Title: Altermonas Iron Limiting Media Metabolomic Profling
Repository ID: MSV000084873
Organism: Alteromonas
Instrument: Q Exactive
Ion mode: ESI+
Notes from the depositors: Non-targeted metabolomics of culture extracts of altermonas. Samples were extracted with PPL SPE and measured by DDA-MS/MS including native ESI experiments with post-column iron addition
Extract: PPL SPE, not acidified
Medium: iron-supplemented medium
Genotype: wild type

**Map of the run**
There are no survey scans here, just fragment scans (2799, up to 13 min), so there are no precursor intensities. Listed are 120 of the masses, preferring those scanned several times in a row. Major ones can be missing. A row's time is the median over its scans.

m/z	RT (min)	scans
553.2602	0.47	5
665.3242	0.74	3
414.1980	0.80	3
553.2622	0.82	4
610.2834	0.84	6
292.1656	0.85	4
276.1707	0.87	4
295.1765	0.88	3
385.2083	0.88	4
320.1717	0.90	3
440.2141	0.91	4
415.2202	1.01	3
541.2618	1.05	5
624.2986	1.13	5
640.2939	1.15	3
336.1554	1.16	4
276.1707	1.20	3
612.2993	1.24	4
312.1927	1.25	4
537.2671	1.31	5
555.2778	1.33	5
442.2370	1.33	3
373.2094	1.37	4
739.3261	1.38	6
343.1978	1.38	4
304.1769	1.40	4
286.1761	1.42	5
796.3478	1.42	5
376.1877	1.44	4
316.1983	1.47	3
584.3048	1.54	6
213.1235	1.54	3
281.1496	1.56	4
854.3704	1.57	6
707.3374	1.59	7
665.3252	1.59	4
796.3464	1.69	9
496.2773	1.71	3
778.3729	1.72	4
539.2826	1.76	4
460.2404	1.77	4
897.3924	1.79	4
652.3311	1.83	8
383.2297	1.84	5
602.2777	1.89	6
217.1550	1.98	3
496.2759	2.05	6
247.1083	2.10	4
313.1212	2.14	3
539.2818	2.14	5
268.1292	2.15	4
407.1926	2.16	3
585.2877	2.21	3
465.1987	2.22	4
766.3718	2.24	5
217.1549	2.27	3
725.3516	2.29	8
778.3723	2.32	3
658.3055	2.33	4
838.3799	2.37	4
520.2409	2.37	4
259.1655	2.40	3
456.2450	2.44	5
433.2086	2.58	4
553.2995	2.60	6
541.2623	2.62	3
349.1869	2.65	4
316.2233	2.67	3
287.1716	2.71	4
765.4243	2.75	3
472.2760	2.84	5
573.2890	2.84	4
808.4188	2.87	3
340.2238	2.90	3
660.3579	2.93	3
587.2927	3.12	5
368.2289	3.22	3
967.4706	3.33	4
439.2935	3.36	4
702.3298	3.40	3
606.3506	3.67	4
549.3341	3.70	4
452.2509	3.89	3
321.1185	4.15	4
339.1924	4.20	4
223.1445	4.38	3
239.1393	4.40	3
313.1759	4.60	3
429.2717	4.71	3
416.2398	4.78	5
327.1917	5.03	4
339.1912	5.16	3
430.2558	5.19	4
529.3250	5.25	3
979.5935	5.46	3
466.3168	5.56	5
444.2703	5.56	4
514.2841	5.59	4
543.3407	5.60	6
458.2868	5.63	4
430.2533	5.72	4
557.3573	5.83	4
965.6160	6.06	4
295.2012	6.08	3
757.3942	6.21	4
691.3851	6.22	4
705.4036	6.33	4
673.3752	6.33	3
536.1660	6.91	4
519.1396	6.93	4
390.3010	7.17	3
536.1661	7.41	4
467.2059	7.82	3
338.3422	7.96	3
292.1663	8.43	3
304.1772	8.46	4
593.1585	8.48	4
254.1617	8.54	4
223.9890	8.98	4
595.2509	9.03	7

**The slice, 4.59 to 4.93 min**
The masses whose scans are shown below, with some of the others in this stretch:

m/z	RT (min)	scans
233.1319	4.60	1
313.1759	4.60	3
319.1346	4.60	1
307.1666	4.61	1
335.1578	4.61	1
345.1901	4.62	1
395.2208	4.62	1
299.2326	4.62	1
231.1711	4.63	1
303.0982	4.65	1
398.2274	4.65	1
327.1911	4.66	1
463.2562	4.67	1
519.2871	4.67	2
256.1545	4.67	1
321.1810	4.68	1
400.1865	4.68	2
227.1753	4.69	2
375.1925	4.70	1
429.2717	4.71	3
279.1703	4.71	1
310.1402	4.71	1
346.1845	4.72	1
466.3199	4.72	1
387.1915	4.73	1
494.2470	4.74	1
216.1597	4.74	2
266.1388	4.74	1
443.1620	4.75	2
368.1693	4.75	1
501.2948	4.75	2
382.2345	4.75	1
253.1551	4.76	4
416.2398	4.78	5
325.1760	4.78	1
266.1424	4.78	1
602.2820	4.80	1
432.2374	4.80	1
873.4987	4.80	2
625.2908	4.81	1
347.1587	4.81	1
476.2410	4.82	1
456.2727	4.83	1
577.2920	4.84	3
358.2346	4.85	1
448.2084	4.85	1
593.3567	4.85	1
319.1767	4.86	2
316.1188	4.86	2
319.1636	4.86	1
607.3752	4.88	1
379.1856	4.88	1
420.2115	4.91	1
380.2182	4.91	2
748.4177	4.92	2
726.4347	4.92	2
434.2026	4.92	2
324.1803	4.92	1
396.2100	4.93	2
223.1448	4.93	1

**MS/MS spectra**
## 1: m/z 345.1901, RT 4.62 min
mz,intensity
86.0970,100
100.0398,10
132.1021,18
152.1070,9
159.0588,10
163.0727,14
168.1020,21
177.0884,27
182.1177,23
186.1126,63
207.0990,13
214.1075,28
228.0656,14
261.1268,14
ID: Small ions: 100.0398 C4H6NO2+, 86.0970 C5H12N+. Often a marker: 86.0970 (leucine or isoleucine immonium); isomers are possible. Formula: undetermined. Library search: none.

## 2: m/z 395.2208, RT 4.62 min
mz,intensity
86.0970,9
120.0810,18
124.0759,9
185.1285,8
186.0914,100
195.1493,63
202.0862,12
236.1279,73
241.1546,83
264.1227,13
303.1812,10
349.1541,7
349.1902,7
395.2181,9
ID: Small ions: 124.0759 C7H10NO+, 120.0810 C8H10N+, 86.0970 C5H12N+. Often a marker: 120.0810 (phenylalanine immonium); isomers are possible. Formula: undetermined. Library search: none.

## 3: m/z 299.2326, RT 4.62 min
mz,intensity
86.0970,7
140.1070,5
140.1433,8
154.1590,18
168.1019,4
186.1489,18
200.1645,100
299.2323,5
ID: Ion formula probably C16H31N2O3+.
Fragment ions:
299.2323 C16H31N2O3+ (precursor)
200.1645 C11H22NO2+ (loss of C5H9NO)
186.1489 C10H20NO2+ (loss of C6H11NO)
168.1019 C9H14NO2+ (loss of C7H17NO)
154.1590 C10H20N+ (loss of C6H11NO3)
140.1433 C9H18N+ (loss of C7H13NO3)
140.1070 C8H14NO+ (loss of C8H17NO2)
86.0970 C5H12N+

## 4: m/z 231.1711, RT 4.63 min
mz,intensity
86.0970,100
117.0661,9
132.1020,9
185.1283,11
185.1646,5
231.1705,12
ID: Tentatively H-Ile-Val-OH, CCC(C)C(N)C(=O)NC(C(=O)O)C(C)C or a related isomer (C11H22N2O3, [M+H]+).
Fragment ions:
231.1705 C11H23N2O3+ (precursor)
185.1646 C10H21N2O+ (loss of CH2O2)
185.1283 C9H17N2O2+ (loss of C2H6O)
132.1020 C6H14NO2+ (loss of C5H9NO)
117.0661 C4H9N2O2+ (loss of C7H14O)
86.0970 C5H12N+ (loss of C6H11NO3)
Structure candidates for C11H22N2O3 [M+H]+, most likely first:
H-Ile-Val-OH, CCC(C)C(N)C(=O)NC(C(=O)O)C(C)C (0.25)
Leucylvaline, CC(C)CC(N)C(=O)NC(C(=O)O)C(C)C (0.06)
none of these (0.69)

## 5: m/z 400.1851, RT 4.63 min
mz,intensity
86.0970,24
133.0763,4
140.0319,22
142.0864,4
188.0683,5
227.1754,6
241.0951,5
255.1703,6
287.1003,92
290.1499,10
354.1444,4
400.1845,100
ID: Likely formula C19H27N3O5 ([M+Na]+, ion C19H27N3NaO5+). A better scan would help confirm this.
Fragment ions:
400.1845 C19H27N3NaO5+ (precursor)
290.1499 C15H20N3O3+ (loss of C4H7NaO2)
287.1003 C13H16N2NaO4+ (loss of C6H11NO)
255.1703 C13H23N2O3+ (loss of C6H4NNaO2)
241.0951 C12H14N2NaO2+ (loss of C7H13NO3)
227.1754 C12H23N2O2+ (loss of C7H4NNaO3)
188.0683 C9H11NNaO2+
142.0864 C7H12NO2+
140.0319 C4H7NNaO3+
133.0763 C8H9N2+
86.0970 C5H12N+

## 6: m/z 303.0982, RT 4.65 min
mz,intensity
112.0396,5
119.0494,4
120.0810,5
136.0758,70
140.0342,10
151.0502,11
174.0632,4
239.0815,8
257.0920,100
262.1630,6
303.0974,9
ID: Likely formula C15H14N2O5 ([M+H]+, ion C15H15N2O5+).
Fragment ions:
303.0974 C15H15N2O5+ (precursor)
257.0920 C14H13N2O3+ (loss of CH2O2)
239.0815 C14H11N2O2+ (loss of CH2O2 + H2O)
151.0502 C7H7N2O2+ (loss of C8H8O3)
140.0342 C6H6NO3+ (loss of C9H9NO2)
136.0758 C8H10NO+ (loss of C7H5NO4)
120.0810 C8H10N+ (loss of C7H5NO5)
119.0494 C8H7O+ (loss of C7H8N2O4)
112.0396 C5H6NO2+ (loss of C10H9NO3)
Structure candidates for C15H14N2O5 [M+H]+, most likely first:
O=C(NC(Cc1ccc(O)cc1)C(=O)O)c1ncccc1O (0.34)
O=C(NC(Cc1ccc(O)cc1)C(=O)O)c1cccnc1O (in silico) (0.07)
none of these (0.59)

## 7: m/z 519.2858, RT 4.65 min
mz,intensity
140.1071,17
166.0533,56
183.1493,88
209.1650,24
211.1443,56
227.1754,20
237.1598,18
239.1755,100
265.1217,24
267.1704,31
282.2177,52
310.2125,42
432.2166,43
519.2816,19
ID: Tentative formulas, best first: C31H39N2O5+ 0.18. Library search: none.

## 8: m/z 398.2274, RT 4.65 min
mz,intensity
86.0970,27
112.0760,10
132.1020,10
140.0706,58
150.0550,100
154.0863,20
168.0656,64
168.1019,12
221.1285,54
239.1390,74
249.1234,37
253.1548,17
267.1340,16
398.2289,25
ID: Ion formula probably C19H32N3O6+.
Fragment ions:
398.2289 C19H32N3O6+ (precursor)
267.1340 C13H19N2O4+ (loss of C6H13NO2)
253.1548 C13H21N2O3+ (loss of C6H11NO3)
249.1234 C13H17N2O3+ (loss of C6H15NO3)
239.1390 C12H19N2O3+ (loss of C7H13NO3)
221.1285 C12H17N2O2+ (loss of C7H15NO4)
168.1019 C9H14NO2+
168.0656 C8H10NO3+
154.0863 C8H12NO2+
150.0550 C8H8NO2+
140.0706 C7H10NO2+
132.1020 C6H14NO2+
112.0760 C6H10NO+
86.0970 C5H12N+

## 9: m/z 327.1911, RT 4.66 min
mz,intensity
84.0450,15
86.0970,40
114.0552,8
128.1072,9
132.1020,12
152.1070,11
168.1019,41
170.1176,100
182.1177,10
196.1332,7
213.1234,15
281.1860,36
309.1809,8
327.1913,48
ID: Likely formula C16H26N2O5 ([M+H]+, ion C16H27N2O5+).
Fragment ions:
327.1913 C16H27N2O5+ (precursor)
309.1809 C16H25N2O4+ (loss of H2O)
281.1860 C15H25N2O3+ (loss of CH2O2)
213.1234 C10H17N2O3+ (loss of C6H10O2)
196.1332 C11H18NO2+ (loss of C5H9NO3)
182.1177 C10H16NO2+ (loss of C6H11NO3)
170.1176 C9H16NO2+ (loss of C7H11NO3)
168.1019 C9H14NO2+ (loss of C7H13NO3)
152.1070 C9H14NO+ (loss of C7H13NO4)
132.1020 C6H14NO2+ (loss of C10H13NO3)
128.1072 C7H14NO+ (loss of C9H13NO4)
114.0552 C5H8NO2+
86.0970 C5H12N+
84.0450 C4H6NO+

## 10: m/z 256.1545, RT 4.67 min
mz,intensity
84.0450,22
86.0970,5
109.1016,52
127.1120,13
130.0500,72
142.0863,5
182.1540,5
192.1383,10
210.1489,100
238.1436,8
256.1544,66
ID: Likely formula C13H21NO4 ([M+H]+, ion C13H22NO4+). Class: Carboxylic acids and derivatives.
Fragment ions:
256.1544 C13H22NO4+ (precursor)
238.1436 C13H20NO3+ (loss of H2O)
210.1489 C12H20NO2+ (loss of CH2O2)
192.1383 C12H18NO+ (loss of CH2O2 + H2O)
182.1540 C11H20NO+ (loss of C2H2O3)
142.0863 C7H12NO2+ (loss of C6H10O2)
130.0500 C5H8NO3+ (loss of C8H14O)
127.1120 C8H15O+ (loss of C5H7NO3)
109.1016 C8H13+ (loss of C5H9NO4)
86.0970 C5H12N+ (loss of C8H10O4)
84.0450 C4H6NO+ (loss of C9H16O3)

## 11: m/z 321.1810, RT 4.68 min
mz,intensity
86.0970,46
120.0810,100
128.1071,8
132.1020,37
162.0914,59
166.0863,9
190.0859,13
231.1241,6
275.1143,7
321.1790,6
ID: Likely formula C17H24N2O4 ([M+H]+, ion C17H25N2O4+). Class: Carboxylic acids and derivatives.
Fragment ions:
321.1790 C17H25N2O4+ (precursor)
190.0859 C11H12NO2+ (loss of C6H13NO2)
166.0863 C9H12NO2+ (loss of C8H13NO2)
162.0914 C10H12NO+ (loss of C7H13NO3)
132.1020 C6H14NO2+ (loss of C11H11NO2)
128.1071 C7H14NO+ (loss of C10H11NO3)
120.0810 C8H10N+
86.0970 C5H12N+
Structure candidates for C17H24N2O4 [M+H]+, most likely first:
CC(=O)NC(Cc1ccccc1)C(=O)NC(CC(C)C)C(=O)O (0.45)
CC(=O)NC(CC(C)C)C(=O)NC(Cc1ccccc1)C(=O)O (0.09)
none of these (0.46)

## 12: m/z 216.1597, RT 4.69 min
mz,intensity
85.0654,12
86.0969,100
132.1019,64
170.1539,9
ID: Likely formula C11H21NO3 ([M+H]+, ion C11H22NO3+).
Fragment ions:
170.1539 C10H20NO+ (loss of CH2O2)
132.1019 C6H14NO2+ (loss of C5H8O)
86.0969 C5H12N+ (loss of C6H10O3)
85.0654 C5H9O+ (loss of C6H13NO2)
Structure candidates for C11H21NO3 [M+H]+, most likely first:
4-methyl-2-(3-methylbutanoylamino)pentanoic acid, CC(C)CC(=O)NC(CC(C)C)C(=O)O (in silico) (0.05)
4-methyl-2-(2-methylbutanoylamino)pentanoic acid, CCC(C)C(=O)NC(CC(C)C)C(=O)O (0.05)
none of these (0.90)

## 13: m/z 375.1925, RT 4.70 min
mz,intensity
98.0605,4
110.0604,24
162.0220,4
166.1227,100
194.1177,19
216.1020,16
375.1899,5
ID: Likely formula C20H26N2O5 ([M+H]+, ion C20H27N2O5+).
Fragment ions:
375.1899 C20H27N2O5+ (precursor)
216.1020 C13H14NO2+ (loss of C7H13NO3)
194.1177 C11H16NO2+ (loss of C9H11NO3)
166.1227 C10H16NO+
110.0604 C6H8NO+
98.0605 C5H8NO+

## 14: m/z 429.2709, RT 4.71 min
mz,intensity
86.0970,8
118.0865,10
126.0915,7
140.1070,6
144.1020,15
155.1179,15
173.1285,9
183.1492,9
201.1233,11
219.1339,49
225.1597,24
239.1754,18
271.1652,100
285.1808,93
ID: Ion formula probably C20H37N4O6+. A better scan would help confirm this.
Fragment ions:
285.1808 C14H25N2O4+ (loss of C6H12N2O2)
271.1652 C13H23N2O4+ (loss of C7H14N2O2)
239.1754 C13H23N2O2+ (loss of C7H14N2O4)
225.1597 C12H21N2O2+
219.1339 C9H19N2O4+
201.1233 C9H17N2O3+
183.1492 C10H19N2O+
173.1285 C8H17N2O2+
155.1179 C8H15N2O+
144.1020 C7H14NO2+
140.1070 C8H14NO+
126.0915 C7H12NO+
118.0865 C5H12NO2+
86.0970 C5H12N+

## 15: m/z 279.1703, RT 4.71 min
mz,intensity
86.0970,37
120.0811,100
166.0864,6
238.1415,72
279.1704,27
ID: The ion is C15H23N2O3+.
Fragment ions:
279.1704 C15H23N2O3+ (precursor)
166.0864 C9H12NO2+ (loss of C6H11NO)
120.0811 C8H10N+ (loss of C7H13NO3)
86.0970 C5H12N+ (loss of C10H11NO3)

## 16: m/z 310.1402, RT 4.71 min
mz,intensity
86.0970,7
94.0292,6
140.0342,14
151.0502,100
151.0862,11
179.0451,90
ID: Likely formula C14H19N3O5 ([M+H]+, ion C14H20N3O5+). Class: Carboxylic acids and derivatives.
Fragment ions:
179.0451 C8H7N2O3+ (loss of C6H13NO2)
151.0862 C8H11N2O+ (loss of C6H9NO4)
151.0502 C7H7N2O2+ (loss of C7H13NO3)
140.0342 C6H6NO3+ (loss of C8H14N2O2)
94.0292 C5H4NO+
86.0970 C5H12N+
Structure candidates for C14H19N3O5 [M+H]+, most likely first:
CC(C)CC(NC(=O)CNC(=O)c1ncccc1O)C(=O)O (in silico) (0.17)
CC(C)CC(NC(=O)CNC(=O)c1cccc(=O)[nH]1)C(=O)O (in silico) (0.03)
none of these (0.80)

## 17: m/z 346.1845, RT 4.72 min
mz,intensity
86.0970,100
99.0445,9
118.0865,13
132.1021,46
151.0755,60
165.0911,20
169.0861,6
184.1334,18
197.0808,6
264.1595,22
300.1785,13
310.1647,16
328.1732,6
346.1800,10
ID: Likely formula C16H27NO7 ([M+H]+, ion C16H28NO7+).
Fragment ions:
310.1647 C16H24NO5+ (loss of 2 H2O)
264.1595 C15H22NO3+
197.0808 C10H13O4+ (loss of C6H15NO3)
184.1334 C10H18NO2+ (loss of C6H10O5)
169.0861 C9H13O3+ (loss of C7H15NO4)
165.0911 C10H13O2+ (loss of C6H15NO5)
151.0755 C9H11O2+ (loss of C7H17NO5)
132.1021 C6H14NO2+
118.0865 C5H12NO2+
99.0445 C5H7O2+
86.0970 C5H12N+

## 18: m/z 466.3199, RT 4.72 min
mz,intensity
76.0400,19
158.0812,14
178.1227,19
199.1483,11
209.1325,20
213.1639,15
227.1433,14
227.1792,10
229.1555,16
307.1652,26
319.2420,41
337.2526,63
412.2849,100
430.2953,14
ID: [M+H]+ of C26H43NO6. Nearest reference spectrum glycocholic acid, C(CC(=O)NCC(=O)O)C(C)C1CCC2C3C(O)CC4CC(O)CCC4(C)C3CC(O)C12C; the fit is partial, so an isomer is as likely.
Fragment ions:
430.2953 C26H40NO4+ (loss of 2 H2O)
412.2849 C26H38NO3+ (loss of 3 H2O)
337.2526 C24H33O+
319.2420 C24H31+
227.1792 C17H23+
227.1433 C16H19O+
213.1639 C16H21+
209.1325 C16H17+
199.1483 C15H19+
158.0812 C7H12NO3+
76.0400 C2H6NO2+

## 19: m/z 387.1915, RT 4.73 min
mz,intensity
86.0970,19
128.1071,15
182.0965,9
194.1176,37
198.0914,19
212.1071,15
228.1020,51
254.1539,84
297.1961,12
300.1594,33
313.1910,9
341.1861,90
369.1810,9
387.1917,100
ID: Likely formula C21H26N2O5 ([M+H]+, ion C21H27N2O5+).
Fragment ions:
387.1917 C21H27N2O5+ (precursor)
369.1810 C21H25N2O4+ (loss of H2O)
341.1861 C20H25N2O3+ (loss of CH2O2)
313.1910 C19H25N2O2+ (loss of C2H2O3)
300.1594 C18H22NO3+ (loss of C3H5NO2)
297.1961 C19H25N2O+ (loss of C2H2O4)
254.1539 C17H20NO+ (loss of C4H7NO4)
228.1020 C14H14NO2+ (loss of C7H13NO3)
212.1071 C14H14NO+ (loss of C7H13NO4)
198.0914 C13H12NO+ (loss of C8H15NO4)
194.1176 C11H16NO2+ (loss of C10H11NO3)
182.0965 C13H12N+
128.1071 C7H14NO+
86.0970 C5H12N+

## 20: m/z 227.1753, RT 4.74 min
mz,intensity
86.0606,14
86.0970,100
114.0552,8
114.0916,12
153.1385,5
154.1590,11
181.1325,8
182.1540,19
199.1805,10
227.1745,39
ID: Likely formula C12H22N2O2 ([M+H]+, ion C12H23N2O2+).
Fragment ions:
227.1745 C12H23N2O2+ (precursor)
199.1805 C11H23N2O+ (loss of CO)
182.1540 C11H20NO+ (loss of CH3NO)
154.1590 C10H20N+ (loss of C2H3NO2)
153.1385 C9H17N2+ (loss of C3H6O2)
114.0916 C6H12NO+ (loss of C6H11NO)
114.0552 C5H8NO2+ (loss of C7H15N)
86.0970 C5H12N+ (loss of C7H11NO2)
86.0606 C4H8NO+ (loss of C8H15NO)
Structure candidates for C12H22N2O2 [M+H]+, most likely first:
Cyclo(L-leucyl-leucyl), CC(C)CC1NC(=O)C(CC(C)C)NC1=O (0.42)
Cyclo-(Leu-Ile), CCC(C)C1N=C(O)C(CC(C)C)N=C1O (0.10)
cyclo(L-isoleucyl-isoleucyl), CCC(C)C1NC(=O)C(C(C)CC)NC1=O (0.06)
none of these (0.42)

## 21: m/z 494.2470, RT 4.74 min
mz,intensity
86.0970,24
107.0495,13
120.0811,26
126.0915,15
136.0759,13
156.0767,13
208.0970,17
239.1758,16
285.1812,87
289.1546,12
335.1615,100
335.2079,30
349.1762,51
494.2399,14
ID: Small ions: 156.0767 C6H10N3O2+, 136.0759 C8H10NO+, 120.0811 C8H10N+, 107.0495 C7H7O+, 86.0970 C5H12N+. Often a marker: 120.0811 (phenylalanine immonium), 86.0970 (leucine or isoleucine immonium); isomers are possible. Formula: undetermined. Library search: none.

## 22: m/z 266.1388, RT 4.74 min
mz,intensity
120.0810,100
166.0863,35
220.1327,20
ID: The ion is C14H20NO4+.
Fragment ions:
220.1327 C13H18NO2+ (loss of CH2O2)
166.0863 C9H12NO2+ (loss of C5H8O2)
120.0810 C8H10N+ (loss of C6H10O4)

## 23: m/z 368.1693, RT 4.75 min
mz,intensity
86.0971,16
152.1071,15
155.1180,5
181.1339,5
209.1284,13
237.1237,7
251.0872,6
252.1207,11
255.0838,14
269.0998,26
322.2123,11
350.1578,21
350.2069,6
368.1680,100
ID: Likely formula C16H27NO7 ([M+Na]+, ion C16H27NNaO7+). This ion alone may not settle the call.
Fragment ions:
368.1680 C16H27NNaO7+ (precursor)
350.1578 C16H25NNaO6+ (loss of H2O)
269.0998 C11H18NaO6+ (loss of C5H9NO)
255.0838 C10H16NaO6+ (loss of C6H11NO)
252.1207 C11H19NNaO4+ (loss of C5H8O3)
152.1071 C9H14NO+
86.0971 C5H12N+

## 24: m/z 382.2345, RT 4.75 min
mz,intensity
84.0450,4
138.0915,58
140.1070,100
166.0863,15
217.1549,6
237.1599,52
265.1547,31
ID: Tentative formulas, best first: C19H32N3O5+ 0.81. The first would be C19H31N3O5 as [M+H]+. If C19H32N3O5+: fragments: 265.1547 C14H21N2O3+, 237.1599 C13H21N2O2+, 217.1549 C10H21N2O3+, 166.0863 C9H12NO2+, 140.1070 C8H14NO+, 138.0915 C8H12NO+, 84.0450 C4H6NO+. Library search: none.

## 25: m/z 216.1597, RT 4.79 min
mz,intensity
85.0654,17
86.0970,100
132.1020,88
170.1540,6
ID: Likely formula C11H21NO3 ([M+H]+, ion C11H22NO3+).
Fragment ions:
170.1540 C10H20NO+ (loss of CH2O2)
132.1020 C6H14NO2+ (loss of C5H8O)
86.0970 C5H12N+ (loss of C6H10O3)
85.0654 C5H9O+ (loss of C6H13NO2)
Structure candidates for C11H21NO3 [M+H]+, most likely first:
4-methyl-2-(3-methylbutanoylamino)pentanoic acid, CC(C)CC(=O)NC(CC(C)C)C(=O)O (in silico) (0.05)
4-methyl-2-(2-methylbutanoylamino)pentanoic acid, CCC(C)C(=O)NC(CC(C)C)C(=O)O (0.05)
none of these (0.90)

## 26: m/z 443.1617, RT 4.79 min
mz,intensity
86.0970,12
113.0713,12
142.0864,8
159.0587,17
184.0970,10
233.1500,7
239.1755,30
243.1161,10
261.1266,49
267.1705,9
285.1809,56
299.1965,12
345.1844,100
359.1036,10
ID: Neutral losses: H3PO4 to 345.1844. Small ions: 113.0713 C5H9N2O+, 86.0970 C5H12N+. Formula: undetermined. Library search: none.

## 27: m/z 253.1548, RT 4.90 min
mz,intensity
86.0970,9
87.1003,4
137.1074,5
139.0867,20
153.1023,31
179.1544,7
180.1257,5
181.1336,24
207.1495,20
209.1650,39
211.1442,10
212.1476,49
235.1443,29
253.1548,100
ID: Ion formula probably C13H21N2O3+. This ion alone may not settle the call.
Fragment ions:
253.1548 C13H21N2O3+ (precursor)
235.1443 C13H19N2O2+ (loss of H2O)
211.1442 C11H19N2O2+ (loss of C2H2O)
209.1650 C12H21N2O+ (loss of CO2)
207.1495 C12H19N2O+ (loss of CH2O2)
181.1336 C10H17N2O+ (loss of C3H4O2)
180.1257 C10H16N2O+•
179.1544 C11H19N2+ (loss of C2H2O3)
153.1023 C8H13N2O+ (loss of C5H8O2)
139.0867 C7H11N2O+ (loss of C6H10O2)
137.1074 C8H13N2+ (loss of C5H8O3)
86.0970 C5H12N+ (loss of C8H9NO3)

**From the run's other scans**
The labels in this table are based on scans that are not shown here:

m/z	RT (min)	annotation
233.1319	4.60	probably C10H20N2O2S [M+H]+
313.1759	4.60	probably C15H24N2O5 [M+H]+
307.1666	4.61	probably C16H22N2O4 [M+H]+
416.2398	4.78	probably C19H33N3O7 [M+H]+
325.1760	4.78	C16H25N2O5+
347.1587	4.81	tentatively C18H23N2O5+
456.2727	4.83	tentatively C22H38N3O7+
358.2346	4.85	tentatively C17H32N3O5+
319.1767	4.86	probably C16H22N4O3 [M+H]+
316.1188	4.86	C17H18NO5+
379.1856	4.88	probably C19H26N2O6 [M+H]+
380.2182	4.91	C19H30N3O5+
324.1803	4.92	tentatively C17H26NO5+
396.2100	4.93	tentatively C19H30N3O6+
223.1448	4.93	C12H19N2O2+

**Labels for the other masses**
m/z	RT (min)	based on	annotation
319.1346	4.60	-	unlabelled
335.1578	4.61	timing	probably [M+Na]+ of the molecule that gives 313.1759 (C15H24N2O5)
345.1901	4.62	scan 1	unlabelled
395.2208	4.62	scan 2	unlabelled
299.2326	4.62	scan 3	tentatively C16H31N2O3+
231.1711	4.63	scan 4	tentatively H-Ile-Val-OH or an isomer, C11H22N2O3 [M+H]+
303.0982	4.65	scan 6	probably C15H14N2O5 [M+H]+
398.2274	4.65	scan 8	tentatively C19H32N3O6+
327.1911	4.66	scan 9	probably C16H26N2O5 [M+H]+
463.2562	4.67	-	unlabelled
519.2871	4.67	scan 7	unlabelled
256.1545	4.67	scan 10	probably C13H21NO4 [M+H]+
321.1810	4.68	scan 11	probably C17H24N2O4 [M+H]+
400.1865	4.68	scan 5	probably C19H27N3O5 [M+Na]+
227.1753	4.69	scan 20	probably C12H22N2O2 [M+H]+
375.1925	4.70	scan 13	probably C20H26N2O5 [M+H]+
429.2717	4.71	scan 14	tentatively C20H37N4O6+
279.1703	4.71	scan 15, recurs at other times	C15H23N2O3+ (perhaps background, or a peak's tail)
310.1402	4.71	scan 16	probably C14H19N3O5 [M+H]+
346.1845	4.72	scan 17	probably C16H27NO7 [M+H]+
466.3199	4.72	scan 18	tentatively glycocholic acid or an isomer, C26H43NO6 [M+H]+
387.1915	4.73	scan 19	probably C21H26N2O5 [M+H]+
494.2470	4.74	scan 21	unlabelled
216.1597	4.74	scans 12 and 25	probably C11H21NO3 [M+H]+
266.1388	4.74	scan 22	C14H20NO4+
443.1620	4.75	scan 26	unlabelled
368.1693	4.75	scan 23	probably C16H27NO7 [M+Na]+
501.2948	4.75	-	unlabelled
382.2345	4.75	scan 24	unlabelled
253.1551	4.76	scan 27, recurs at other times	tentatively C13H21N2O3+ (perhaps background, or a peak's tail)
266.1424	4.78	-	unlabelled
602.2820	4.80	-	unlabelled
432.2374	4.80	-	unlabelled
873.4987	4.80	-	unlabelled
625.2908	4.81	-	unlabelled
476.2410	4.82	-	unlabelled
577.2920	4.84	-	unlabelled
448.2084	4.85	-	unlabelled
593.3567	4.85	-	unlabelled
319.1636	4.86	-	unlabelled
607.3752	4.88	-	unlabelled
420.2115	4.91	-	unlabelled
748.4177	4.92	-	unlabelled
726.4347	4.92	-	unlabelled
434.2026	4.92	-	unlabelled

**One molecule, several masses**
- At 4.60 min, 2 masses probably come from one molecule, C15H24N2O5: 313.1759 [M+H]+ and 335.1578 [M+Na]+.